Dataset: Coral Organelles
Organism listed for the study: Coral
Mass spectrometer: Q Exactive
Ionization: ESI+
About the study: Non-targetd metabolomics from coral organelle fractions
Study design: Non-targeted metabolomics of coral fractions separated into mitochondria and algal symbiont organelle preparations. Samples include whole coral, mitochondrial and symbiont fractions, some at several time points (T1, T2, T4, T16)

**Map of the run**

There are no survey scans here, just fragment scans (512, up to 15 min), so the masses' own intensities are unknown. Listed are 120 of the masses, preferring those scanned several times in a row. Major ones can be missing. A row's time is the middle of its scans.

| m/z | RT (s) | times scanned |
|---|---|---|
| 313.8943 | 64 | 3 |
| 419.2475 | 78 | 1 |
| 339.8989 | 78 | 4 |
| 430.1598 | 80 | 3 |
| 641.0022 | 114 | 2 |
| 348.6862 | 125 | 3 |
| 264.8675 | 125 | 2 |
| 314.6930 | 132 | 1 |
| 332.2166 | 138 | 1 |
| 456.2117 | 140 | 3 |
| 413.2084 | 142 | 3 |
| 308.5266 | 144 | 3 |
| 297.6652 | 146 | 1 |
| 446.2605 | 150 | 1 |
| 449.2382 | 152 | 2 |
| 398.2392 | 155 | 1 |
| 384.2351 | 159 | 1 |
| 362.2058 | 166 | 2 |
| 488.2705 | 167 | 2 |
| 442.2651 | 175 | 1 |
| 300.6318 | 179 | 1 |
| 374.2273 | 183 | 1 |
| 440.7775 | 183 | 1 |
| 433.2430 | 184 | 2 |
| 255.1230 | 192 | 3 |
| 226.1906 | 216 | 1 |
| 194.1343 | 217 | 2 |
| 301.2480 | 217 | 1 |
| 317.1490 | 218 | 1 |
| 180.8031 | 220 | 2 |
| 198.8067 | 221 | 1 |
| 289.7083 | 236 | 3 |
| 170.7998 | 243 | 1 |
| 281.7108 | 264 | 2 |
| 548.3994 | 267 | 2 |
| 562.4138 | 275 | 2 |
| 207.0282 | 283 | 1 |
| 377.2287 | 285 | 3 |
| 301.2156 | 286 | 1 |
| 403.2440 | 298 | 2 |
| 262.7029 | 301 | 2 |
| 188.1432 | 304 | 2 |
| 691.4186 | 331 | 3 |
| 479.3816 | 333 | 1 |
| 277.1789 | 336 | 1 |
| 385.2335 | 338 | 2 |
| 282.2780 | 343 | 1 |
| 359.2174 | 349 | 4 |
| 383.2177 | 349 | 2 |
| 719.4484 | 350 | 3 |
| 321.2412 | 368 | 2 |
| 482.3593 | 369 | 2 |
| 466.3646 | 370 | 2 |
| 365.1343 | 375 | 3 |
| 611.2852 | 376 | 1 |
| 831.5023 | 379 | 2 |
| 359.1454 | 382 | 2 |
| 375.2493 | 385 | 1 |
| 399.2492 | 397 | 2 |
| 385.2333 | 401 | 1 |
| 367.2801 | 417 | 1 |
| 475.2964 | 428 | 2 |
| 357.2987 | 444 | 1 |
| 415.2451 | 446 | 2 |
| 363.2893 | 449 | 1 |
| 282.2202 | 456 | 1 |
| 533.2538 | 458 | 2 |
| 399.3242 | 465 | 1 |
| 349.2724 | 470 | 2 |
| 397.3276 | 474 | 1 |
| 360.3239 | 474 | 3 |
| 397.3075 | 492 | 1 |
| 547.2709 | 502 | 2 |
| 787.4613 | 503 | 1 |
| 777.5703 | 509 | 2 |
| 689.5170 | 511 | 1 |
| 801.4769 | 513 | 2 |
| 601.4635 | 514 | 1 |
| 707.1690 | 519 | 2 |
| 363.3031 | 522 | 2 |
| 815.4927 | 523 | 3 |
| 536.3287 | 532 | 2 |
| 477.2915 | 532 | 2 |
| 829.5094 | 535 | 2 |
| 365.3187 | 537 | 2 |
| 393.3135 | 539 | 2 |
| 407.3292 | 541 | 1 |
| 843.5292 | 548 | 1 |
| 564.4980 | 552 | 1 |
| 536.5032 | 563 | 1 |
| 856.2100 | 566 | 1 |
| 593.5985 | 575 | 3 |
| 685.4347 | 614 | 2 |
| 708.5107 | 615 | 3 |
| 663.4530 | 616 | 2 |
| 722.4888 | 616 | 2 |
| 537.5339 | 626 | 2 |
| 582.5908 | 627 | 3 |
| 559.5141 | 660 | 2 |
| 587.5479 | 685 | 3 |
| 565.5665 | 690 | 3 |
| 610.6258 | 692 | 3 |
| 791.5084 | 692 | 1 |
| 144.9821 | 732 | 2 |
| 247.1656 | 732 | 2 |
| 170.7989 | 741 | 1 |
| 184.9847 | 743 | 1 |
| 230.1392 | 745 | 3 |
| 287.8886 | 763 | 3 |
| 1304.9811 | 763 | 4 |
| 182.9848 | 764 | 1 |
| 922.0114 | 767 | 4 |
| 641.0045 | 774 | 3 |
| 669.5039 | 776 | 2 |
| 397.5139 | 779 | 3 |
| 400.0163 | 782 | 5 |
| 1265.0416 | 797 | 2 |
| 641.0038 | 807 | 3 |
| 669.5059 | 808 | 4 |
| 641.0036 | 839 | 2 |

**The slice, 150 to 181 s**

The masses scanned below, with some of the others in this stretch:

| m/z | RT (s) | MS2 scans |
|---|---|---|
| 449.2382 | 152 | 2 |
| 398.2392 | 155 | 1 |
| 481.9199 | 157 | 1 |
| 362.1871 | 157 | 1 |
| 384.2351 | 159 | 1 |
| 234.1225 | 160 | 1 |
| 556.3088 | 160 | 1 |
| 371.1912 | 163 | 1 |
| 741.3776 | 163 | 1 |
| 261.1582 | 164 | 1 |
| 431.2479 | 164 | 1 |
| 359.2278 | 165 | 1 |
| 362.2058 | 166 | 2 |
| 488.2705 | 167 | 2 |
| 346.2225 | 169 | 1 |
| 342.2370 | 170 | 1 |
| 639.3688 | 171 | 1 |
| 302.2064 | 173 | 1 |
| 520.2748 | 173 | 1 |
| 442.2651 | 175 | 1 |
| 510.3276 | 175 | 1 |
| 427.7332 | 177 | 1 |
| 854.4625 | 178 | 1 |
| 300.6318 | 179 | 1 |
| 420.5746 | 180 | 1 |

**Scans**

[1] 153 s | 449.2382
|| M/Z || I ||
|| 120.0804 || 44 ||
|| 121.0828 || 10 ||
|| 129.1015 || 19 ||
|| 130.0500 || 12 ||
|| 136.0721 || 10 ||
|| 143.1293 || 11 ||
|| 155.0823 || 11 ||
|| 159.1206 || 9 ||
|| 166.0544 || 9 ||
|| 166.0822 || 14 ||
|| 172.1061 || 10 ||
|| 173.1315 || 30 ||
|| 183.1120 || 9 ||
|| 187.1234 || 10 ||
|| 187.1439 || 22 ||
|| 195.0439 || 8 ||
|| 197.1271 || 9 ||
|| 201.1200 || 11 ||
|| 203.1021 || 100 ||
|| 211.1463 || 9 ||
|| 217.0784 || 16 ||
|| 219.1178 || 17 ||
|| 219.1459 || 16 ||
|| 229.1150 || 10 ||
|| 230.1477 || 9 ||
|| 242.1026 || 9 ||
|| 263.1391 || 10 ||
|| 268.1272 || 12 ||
Low-mass fragments fit 143.1293 C6H15N4+, 130.0500 C5H8NO3+, 120.0804 C8H10N+.

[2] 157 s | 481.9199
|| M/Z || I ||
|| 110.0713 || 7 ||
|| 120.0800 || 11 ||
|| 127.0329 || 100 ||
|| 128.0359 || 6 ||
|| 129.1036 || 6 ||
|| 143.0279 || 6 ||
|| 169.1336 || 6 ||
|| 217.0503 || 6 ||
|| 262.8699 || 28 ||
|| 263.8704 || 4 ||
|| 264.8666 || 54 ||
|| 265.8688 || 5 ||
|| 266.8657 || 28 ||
Low-mass fragments fit 169.1336 C9H17N2O+, 110.0713 C5H8N3+.

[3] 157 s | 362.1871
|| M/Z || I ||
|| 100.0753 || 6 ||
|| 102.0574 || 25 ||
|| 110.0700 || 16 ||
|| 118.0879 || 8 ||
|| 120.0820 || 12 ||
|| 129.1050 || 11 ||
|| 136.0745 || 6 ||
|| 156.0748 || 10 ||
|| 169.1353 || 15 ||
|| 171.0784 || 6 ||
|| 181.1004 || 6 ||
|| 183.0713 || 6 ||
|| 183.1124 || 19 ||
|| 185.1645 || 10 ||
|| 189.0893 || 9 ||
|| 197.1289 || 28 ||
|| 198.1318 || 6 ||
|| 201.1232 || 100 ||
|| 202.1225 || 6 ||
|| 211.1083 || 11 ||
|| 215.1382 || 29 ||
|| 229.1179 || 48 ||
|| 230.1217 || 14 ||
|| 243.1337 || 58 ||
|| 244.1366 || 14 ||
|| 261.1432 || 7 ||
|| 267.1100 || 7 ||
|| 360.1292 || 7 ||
Not annotated.

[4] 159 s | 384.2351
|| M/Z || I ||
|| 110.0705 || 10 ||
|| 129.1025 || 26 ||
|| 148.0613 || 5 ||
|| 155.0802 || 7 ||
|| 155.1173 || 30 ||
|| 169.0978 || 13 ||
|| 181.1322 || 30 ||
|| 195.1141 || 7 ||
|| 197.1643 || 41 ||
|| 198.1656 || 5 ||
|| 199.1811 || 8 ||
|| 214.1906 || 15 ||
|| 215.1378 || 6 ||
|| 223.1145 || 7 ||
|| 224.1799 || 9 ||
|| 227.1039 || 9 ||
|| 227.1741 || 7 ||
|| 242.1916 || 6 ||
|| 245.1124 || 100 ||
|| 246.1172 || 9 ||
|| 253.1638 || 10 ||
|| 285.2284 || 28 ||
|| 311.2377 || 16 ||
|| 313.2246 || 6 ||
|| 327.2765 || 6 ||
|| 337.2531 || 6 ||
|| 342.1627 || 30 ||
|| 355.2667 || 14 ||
Low-mass fragments fit 169.0978 C8H13N2O2+, 129.1025 C6H13N2O+.

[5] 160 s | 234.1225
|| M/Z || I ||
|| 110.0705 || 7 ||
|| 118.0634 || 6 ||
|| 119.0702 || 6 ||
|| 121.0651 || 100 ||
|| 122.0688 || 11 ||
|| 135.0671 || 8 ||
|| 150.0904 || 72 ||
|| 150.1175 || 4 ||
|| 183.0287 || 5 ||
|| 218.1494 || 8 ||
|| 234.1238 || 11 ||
Low-mass fragments fit 121.0651 C8H9O+.

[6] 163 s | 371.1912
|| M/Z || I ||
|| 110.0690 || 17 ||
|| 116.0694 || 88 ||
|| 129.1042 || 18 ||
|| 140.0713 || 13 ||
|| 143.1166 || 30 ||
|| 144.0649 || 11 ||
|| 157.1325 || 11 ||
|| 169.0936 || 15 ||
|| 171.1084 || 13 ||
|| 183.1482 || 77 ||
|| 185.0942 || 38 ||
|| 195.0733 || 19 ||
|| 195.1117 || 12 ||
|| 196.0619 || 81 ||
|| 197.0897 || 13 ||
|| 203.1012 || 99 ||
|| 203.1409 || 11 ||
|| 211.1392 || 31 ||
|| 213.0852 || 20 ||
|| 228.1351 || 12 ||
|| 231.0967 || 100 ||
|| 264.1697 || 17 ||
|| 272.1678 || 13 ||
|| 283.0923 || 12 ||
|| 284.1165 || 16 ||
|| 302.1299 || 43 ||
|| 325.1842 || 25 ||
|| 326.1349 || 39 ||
Low-mass fragments fit 140.0713 C7H10NO2+.

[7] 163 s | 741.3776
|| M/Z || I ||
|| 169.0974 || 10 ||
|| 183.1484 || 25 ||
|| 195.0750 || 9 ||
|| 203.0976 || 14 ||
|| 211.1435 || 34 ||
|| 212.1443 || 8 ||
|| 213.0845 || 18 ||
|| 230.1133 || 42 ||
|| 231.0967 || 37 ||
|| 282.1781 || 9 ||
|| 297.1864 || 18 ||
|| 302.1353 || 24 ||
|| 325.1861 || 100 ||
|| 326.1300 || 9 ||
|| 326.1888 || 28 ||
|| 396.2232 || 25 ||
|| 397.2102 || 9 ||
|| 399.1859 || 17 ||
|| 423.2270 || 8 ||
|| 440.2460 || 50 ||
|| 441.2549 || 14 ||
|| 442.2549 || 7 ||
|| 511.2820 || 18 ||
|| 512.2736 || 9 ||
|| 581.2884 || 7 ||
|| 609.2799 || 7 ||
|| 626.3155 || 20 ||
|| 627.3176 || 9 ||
Ion formula probably C32H53N8O12+. Confidence 0.70.
Annotated peaks:
581.2884 C21H41N8O11+
440.2460 C15H34N7O8+
397.2102 C19H25N8O2+
282.1781 C9H24N5O5+
231.0967 C7H13N5O4+•
230.1133 C9H16N3O4+
211.1435 C11H19N2O2+
169.0974 C8H13N2O2+

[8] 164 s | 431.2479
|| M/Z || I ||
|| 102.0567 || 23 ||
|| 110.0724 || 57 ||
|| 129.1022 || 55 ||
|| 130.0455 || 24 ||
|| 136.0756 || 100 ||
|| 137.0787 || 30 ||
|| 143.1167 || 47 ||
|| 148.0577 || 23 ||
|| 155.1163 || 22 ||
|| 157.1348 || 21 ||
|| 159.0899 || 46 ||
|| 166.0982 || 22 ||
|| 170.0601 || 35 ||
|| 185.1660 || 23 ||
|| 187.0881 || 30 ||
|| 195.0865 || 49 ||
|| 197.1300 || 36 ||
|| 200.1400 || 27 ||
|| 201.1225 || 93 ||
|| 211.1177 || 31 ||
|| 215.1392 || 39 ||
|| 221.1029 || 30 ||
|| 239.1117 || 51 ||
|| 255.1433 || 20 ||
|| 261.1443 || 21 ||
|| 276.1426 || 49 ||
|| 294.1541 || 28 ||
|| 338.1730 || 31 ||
Low-mass fragments fit 136.0756 C8H10NO+, 129.1022 C6H13N2O+.

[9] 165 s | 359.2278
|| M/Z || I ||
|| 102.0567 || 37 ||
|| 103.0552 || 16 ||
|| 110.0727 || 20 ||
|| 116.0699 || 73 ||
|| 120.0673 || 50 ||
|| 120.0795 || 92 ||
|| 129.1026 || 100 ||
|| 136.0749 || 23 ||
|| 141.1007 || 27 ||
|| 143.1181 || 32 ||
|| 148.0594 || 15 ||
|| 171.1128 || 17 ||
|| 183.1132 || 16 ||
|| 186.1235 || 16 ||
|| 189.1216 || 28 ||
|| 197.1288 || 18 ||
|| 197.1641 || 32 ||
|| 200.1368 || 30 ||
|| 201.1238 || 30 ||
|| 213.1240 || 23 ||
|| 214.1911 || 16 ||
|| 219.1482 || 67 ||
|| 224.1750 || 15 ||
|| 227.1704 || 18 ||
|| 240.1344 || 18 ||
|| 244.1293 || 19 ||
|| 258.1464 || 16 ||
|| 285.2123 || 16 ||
Low-mass fragments fit 171.1128 C8H15N2O2+, 143.1181 C7H15N2O+, 129.1026 C6H13N2O+.

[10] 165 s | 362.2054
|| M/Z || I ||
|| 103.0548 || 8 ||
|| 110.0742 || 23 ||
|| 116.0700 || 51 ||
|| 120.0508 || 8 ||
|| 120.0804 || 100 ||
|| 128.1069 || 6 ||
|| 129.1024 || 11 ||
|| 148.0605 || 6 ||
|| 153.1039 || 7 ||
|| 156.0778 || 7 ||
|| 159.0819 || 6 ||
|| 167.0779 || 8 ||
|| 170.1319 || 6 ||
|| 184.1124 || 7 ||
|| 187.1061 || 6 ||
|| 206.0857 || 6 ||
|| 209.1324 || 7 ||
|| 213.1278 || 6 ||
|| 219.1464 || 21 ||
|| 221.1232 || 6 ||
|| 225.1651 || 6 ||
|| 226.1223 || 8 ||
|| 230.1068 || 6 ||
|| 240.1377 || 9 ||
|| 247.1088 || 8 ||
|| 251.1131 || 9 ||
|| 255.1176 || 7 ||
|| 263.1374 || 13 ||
Low-mass fragments fit 148.0605 C5H10NO4+, 129.1024 C6H13N2O+, 128.1069 C7H14NO+, 120.0804 C8H10N+, 103.0548 C8H7+.

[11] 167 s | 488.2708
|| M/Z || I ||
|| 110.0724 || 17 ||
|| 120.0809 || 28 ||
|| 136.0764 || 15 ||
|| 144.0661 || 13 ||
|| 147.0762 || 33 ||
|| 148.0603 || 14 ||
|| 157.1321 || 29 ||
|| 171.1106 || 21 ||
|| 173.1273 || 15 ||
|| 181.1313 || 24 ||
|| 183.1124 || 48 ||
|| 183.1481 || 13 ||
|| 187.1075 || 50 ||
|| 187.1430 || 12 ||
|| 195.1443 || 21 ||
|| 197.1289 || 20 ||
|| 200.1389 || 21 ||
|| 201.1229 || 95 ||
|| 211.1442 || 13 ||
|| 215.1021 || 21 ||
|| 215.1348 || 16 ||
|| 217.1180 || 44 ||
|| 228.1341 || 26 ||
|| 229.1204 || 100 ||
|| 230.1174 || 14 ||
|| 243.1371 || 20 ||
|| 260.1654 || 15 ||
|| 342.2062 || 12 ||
Low-mass fragments fit 147.0762 C5H11N2O3+, 144.0661 C6H10NO3+, 136.0764 C8H10NO+, 120.0809 C8H10N+.

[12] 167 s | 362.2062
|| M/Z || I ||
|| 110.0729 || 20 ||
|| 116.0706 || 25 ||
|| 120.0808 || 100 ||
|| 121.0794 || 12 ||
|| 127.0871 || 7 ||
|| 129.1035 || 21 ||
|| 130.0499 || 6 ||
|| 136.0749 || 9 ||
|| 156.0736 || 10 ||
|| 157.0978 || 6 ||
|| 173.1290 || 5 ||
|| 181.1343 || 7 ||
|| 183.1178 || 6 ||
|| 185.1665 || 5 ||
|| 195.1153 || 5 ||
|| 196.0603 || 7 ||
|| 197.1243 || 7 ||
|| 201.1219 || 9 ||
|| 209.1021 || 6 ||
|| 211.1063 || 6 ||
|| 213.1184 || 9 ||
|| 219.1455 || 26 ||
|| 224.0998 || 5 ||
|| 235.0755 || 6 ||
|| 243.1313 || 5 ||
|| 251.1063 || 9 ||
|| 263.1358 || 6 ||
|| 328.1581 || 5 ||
Low-mass fragments fit 173.1290 C8H17N2O2+, 157.0978 C7H13N2O2+, 130.0499 C5H8NO3+, 127.0871 C6H11N2O+, 120.0808 C8H10N+, 116.0706 C5H10NO2+.

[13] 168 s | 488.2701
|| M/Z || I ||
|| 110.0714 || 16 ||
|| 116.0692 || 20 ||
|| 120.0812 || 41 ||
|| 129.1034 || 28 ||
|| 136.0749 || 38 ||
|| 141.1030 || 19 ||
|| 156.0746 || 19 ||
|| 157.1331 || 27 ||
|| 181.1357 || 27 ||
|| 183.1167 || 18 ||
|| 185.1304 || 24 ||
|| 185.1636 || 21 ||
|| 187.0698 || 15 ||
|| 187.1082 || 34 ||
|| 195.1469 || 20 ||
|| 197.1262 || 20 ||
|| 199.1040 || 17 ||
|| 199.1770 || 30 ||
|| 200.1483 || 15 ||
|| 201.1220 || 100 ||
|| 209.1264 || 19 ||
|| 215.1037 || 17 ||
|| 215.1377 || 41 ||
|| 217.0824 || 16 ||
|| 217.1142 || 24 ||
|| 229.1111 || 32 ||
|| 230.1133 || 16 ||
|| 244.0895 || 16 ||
Ion formula probably C21H38N5O8+. This spectrum alone may not be enough to confirm it. Confidence 0.53.
Annotated peaks:
217.0824 C8H13N2O5+
215.1037 C9H15N2O4+
199.1040 C4H15N4O5+
187.1082 C8H15N2O3+
187.0698 C5H9N5O3+•
183.1167 C14H15+
157.1331 C8H17N2O+
141.1030 C7H13N2O+
136.0749 C8H10NO+
120.0812 C8H10N+
110.0714 C5H8N3+

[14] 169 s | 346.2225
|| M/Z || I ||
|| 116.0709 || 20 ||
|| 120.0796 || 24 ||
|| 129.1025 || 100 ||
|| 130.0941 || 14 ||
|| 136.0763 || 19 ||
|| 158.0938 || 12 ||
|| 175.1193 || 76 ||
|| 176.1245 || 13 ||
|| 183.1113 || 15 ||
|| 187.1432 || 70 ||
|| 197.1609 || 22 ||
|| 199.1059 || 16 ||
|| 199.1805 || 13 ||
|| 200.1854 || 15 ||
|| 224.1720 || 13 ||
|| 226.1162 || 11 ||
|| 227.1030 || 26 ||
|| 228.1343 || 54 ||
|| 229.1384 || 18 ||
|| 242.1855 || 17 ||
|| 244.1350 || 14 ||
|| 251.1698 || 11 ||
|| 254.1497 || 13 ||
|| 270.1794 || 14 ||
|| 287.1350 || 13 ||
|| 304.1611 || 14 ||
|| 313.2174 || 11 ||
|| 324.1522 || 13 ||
Low-mass fragments fit 136.0763 C8H10NO+, 129.1025 C6H13N2O+, 116.0709 C5H10NO2+.

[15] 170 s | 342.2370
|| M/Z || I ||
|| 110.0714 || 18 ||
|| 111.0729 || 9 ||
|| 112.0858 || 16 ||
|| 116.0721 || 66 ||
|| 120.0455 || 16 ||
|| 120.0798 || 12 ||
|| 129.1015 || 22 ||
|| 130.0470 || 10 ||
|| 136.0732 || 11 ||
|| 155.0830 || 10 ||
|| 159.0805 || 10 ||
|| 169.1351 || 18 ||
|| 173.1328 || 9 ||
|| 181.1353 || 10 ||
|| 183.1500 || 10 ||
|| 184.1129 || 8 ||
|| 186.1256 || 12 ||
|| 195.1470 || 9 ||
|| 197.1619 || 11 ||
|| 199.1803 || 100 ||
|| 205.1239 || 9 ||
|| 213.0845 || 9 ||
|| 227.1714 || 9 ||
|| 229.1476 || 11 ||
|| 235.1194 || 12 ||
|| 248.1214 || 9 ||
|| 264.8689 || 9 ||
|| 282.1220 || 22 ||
Low-mass fragments fit 110.0714 C5H8N3+.

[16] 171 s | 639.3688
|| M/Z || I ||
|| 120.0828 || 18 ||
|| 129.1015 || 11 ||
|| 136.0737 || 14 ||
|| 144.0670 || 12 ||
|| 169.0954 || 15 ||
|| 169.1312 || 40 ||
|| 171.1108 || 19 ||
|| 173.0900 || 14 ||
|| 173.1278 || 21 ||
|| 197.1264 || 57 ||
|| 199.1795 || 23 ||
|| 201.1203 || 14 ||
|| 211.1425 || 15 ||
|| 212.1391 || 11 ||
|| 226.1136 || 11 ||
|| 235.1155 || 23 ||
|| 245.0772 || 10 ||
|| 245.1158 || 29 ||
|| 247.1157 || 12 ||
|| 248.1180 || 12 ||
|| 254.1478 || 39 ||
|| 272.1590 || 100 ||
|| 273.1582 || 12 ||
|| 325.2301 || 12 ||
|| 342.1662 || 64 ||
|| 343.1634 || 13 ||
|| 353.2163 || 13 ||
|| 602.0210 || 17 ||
Ion formula probably C30H51N6O9+. This scan alone may not settle the call. Confidence 0.52.
Annotated peaks:
353.2163 C16H33O8+
342.1662 C15H24N3O6+
272.1590 C10H20N6O3+•
248.1180 C16H14N3+
247.1157 C7H15N6O4+
245.1158 C13H15N3O2+•
245.0772 C9H13N2O6+
235.1155 C6H15N6O4+
212.1391 C10H18N3O2+
211.1425 C9H17N5O+•
197.1264 C8H15N5O+•
173.1278 C8H17N2O2+
169.0954 C6H11N5O+•
129.1015 C6H13N2O+

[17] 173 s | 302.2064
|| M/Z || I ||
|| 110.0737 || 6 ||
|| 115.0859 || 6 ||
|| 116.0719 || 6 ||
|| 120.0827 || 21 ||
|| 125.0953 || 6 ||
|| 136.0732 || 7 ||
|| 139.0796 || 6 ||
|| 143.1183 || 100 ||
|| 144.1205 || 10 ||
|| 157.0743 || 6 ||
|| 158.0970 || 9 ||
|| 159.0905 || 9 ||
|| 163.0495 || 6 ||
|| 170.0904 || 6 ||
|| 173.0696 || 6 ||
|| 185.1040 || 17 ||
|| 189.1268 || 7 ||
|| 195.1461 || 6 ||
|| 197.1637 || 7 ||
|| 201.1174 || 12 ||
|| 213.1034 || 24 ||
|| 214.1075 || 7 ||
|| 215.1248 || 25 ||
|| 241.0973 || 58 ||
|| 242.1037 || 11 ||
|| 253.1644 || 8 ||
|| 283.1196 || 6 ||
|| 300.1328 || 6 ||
Low-mass fragments fit 143.1183 C7H15N2O+.

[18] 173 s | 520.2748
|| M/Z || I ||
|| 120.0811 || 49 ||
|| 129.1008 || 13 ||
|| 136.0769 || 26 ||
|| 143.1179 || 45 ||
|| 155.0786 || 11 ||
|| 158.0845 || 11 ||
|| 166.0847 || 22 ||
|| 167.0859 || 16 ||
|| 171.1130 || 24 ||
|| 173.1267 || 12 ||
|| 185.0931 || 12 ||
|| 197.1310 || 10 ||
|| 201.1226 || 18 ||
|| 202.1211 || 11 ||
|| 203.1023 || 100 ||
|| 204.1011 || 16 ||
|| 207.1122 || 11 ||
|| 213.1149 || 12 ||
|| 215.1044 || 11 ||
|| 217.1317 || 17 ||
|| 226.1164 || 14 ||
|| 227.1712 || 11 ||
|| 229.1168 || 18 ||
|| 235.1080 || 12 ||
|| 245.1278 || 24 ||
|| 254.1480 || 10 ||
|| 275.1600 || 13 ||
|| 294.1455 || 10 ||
Low-mass fragments fit 171.1130 C8H15N2O2+, 143.1179 C7H15N2O+, 120.0811 C8H10N+.

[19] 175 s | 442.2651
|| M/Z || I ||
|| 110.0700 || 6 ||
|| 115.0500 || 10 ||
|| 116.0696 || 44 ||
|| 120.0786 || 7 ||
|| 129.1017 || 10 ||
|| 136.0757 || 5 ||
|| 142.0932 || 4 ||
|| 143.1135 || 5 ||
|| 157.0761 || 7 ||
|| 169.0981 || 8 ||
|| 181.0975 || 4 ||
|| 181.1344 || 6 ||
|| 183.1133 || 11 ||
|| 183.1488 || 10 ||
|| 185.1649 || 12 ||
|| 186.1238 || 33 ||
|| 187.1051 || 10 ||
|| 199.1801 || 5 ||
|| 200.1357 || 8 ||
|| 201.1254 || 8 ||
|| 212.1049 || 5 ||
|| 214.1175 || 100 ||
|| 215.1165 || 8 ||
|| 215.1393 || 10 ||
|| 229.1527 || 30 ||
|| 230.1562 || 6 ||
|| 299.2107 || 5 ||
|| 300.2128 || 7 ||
Ion formula probably C20H36N5O6+. This scan alone may not settle the call. Confidence 0.71.
Annotated peaks:
215.1393 C10H19N2O3+
199.1801 C11H23N2O+
186.1238 C8H16N3O2+
185.1649 C10H21N2O+
183.1488 C10H19N2O+
183.1133 C9H15N2O2+
181.1344 C10H17N2O+
181.0975 C9H13N2O2+
169.0981 C8H13N2O2+
157.0761 C10H9N2+
136.0757 C8H10NO+
129.1017 C6H13N2O+
115.0500 C4H7N2O2+

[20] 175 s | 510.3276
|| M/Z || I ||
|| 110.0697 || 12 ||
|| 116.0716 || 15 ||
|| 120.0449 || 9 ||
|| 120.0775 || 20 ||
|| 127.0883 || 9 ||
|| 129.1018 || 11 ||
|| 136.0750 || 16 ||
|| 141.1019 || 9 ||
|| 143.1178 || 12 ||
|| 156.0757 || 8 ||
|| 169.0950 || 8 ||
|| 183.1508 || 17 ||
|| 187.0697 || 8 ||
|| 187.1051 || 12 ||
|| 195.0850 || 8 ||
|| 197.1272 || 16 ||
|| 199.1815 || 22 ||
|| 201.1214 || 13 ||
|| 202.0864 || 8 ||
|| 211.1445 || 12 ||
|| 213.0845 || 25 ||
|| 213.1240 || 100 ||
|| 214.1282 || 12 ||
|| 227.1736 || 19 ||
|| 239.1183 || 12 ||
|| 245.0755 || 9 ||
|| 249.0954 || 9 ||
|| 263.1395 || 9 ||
Ion formula probably C25H44N5O6+. This scan alone may not settle the call. Confidence 0.84.
Annotated peaks:
263.1395 C14H19N2O3+
239.1183 C15H15N2O+
213.1240 C10H17N2O3+
211.1445 C11H19N2O2+
202.0864 C12H12NO2+
199.1815 C11H23N2O+
197.1272 C8H15N5O+•
143.1178 C7H15N2O+
141.1019 C7H13N2O+
136.0750 C8H10NO+
129.1018 C6H13N2O+
120.0775 C3H10N3O2+
120.0449 C7H6NO+
116.0716 C5H10NO2+

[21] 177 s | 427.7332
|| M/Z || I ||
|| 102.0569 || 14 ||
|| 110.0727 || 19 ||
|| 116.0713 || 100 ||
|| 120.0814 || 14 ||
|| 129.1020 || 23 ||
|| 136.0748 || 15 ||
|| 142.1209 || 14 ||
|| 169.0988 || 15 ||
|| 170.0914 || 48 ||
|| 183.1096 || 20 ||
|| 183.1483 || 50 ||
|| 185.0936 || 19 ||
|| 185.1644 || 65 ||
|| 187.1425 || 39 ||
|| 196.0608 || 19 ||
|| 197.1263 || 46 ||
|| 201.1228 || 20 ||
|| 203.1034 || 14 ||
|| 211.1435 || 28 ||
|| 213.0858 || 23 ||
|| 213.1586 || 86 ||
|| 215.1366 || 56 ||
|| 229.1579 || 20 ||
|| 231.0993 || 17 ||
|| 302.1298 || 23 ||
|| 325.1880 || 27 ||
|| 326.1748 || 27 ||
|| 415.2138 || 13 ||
Low-mass fragments fit 129.1020 C6H13N2O+, 120.0814 C8H10N+, 116.0713 C5H10NO2+.

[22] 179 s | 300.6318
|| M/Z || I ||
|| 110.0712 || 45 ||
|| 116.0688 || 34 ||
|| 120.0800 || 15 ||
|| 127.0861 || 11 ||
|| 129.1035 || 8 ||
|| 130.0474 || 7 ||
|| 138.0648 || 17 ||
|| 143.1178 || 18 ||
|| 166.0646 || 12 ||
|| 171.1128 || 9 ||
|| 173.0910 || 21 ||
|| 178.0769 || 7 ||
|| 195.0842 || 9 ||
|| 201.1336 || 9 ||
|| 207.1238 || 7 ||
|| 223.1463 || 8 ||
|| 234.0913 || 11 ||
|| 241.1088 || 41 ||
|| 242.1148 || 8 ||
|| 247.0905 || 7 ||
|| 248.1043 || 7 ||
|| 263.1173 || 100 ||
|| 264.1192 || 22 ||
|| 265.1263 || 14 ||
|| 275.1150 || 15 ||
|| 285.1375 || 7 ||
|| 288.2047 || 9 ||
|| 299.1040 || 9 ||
No confident match or formula.

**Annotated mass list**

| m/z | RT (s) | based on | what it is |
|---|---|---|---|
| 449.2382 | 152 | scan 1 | unknown |
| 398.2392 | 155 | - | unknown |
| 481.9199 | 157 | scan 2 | unknown |
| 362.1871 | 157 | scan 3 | unknown |
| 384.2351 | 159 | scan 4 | unknown |
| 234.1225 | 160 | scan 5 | unknown |
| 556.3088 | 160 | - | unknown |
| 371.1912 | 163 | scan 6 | unknown |
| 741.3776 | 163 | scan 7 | tentatively C32H53N8O12+ |
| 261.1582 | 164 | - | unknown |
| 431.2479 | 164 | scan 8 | unknown |
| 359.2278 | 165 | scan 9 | unknown |
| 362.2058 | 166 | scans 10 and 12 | unknown |
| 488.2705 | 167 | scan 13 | tentatively C21H38N5O8+ |
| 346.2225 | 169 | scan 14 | unknown |
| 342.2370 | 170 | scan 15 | unknown |
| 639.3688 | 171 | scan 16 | tentatively C30H51N6O9+ |
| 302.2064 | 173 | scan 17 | unknown |
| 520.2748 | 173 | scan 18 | unknown |
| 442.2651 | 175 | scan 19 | tentatively C20H36N5O6+ |
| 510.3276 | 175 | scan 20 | tentatively C25H44N5O6+ |
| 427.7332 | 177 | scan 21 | unknown |
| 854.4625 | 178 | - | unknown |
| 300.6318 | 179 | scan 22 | unknown |
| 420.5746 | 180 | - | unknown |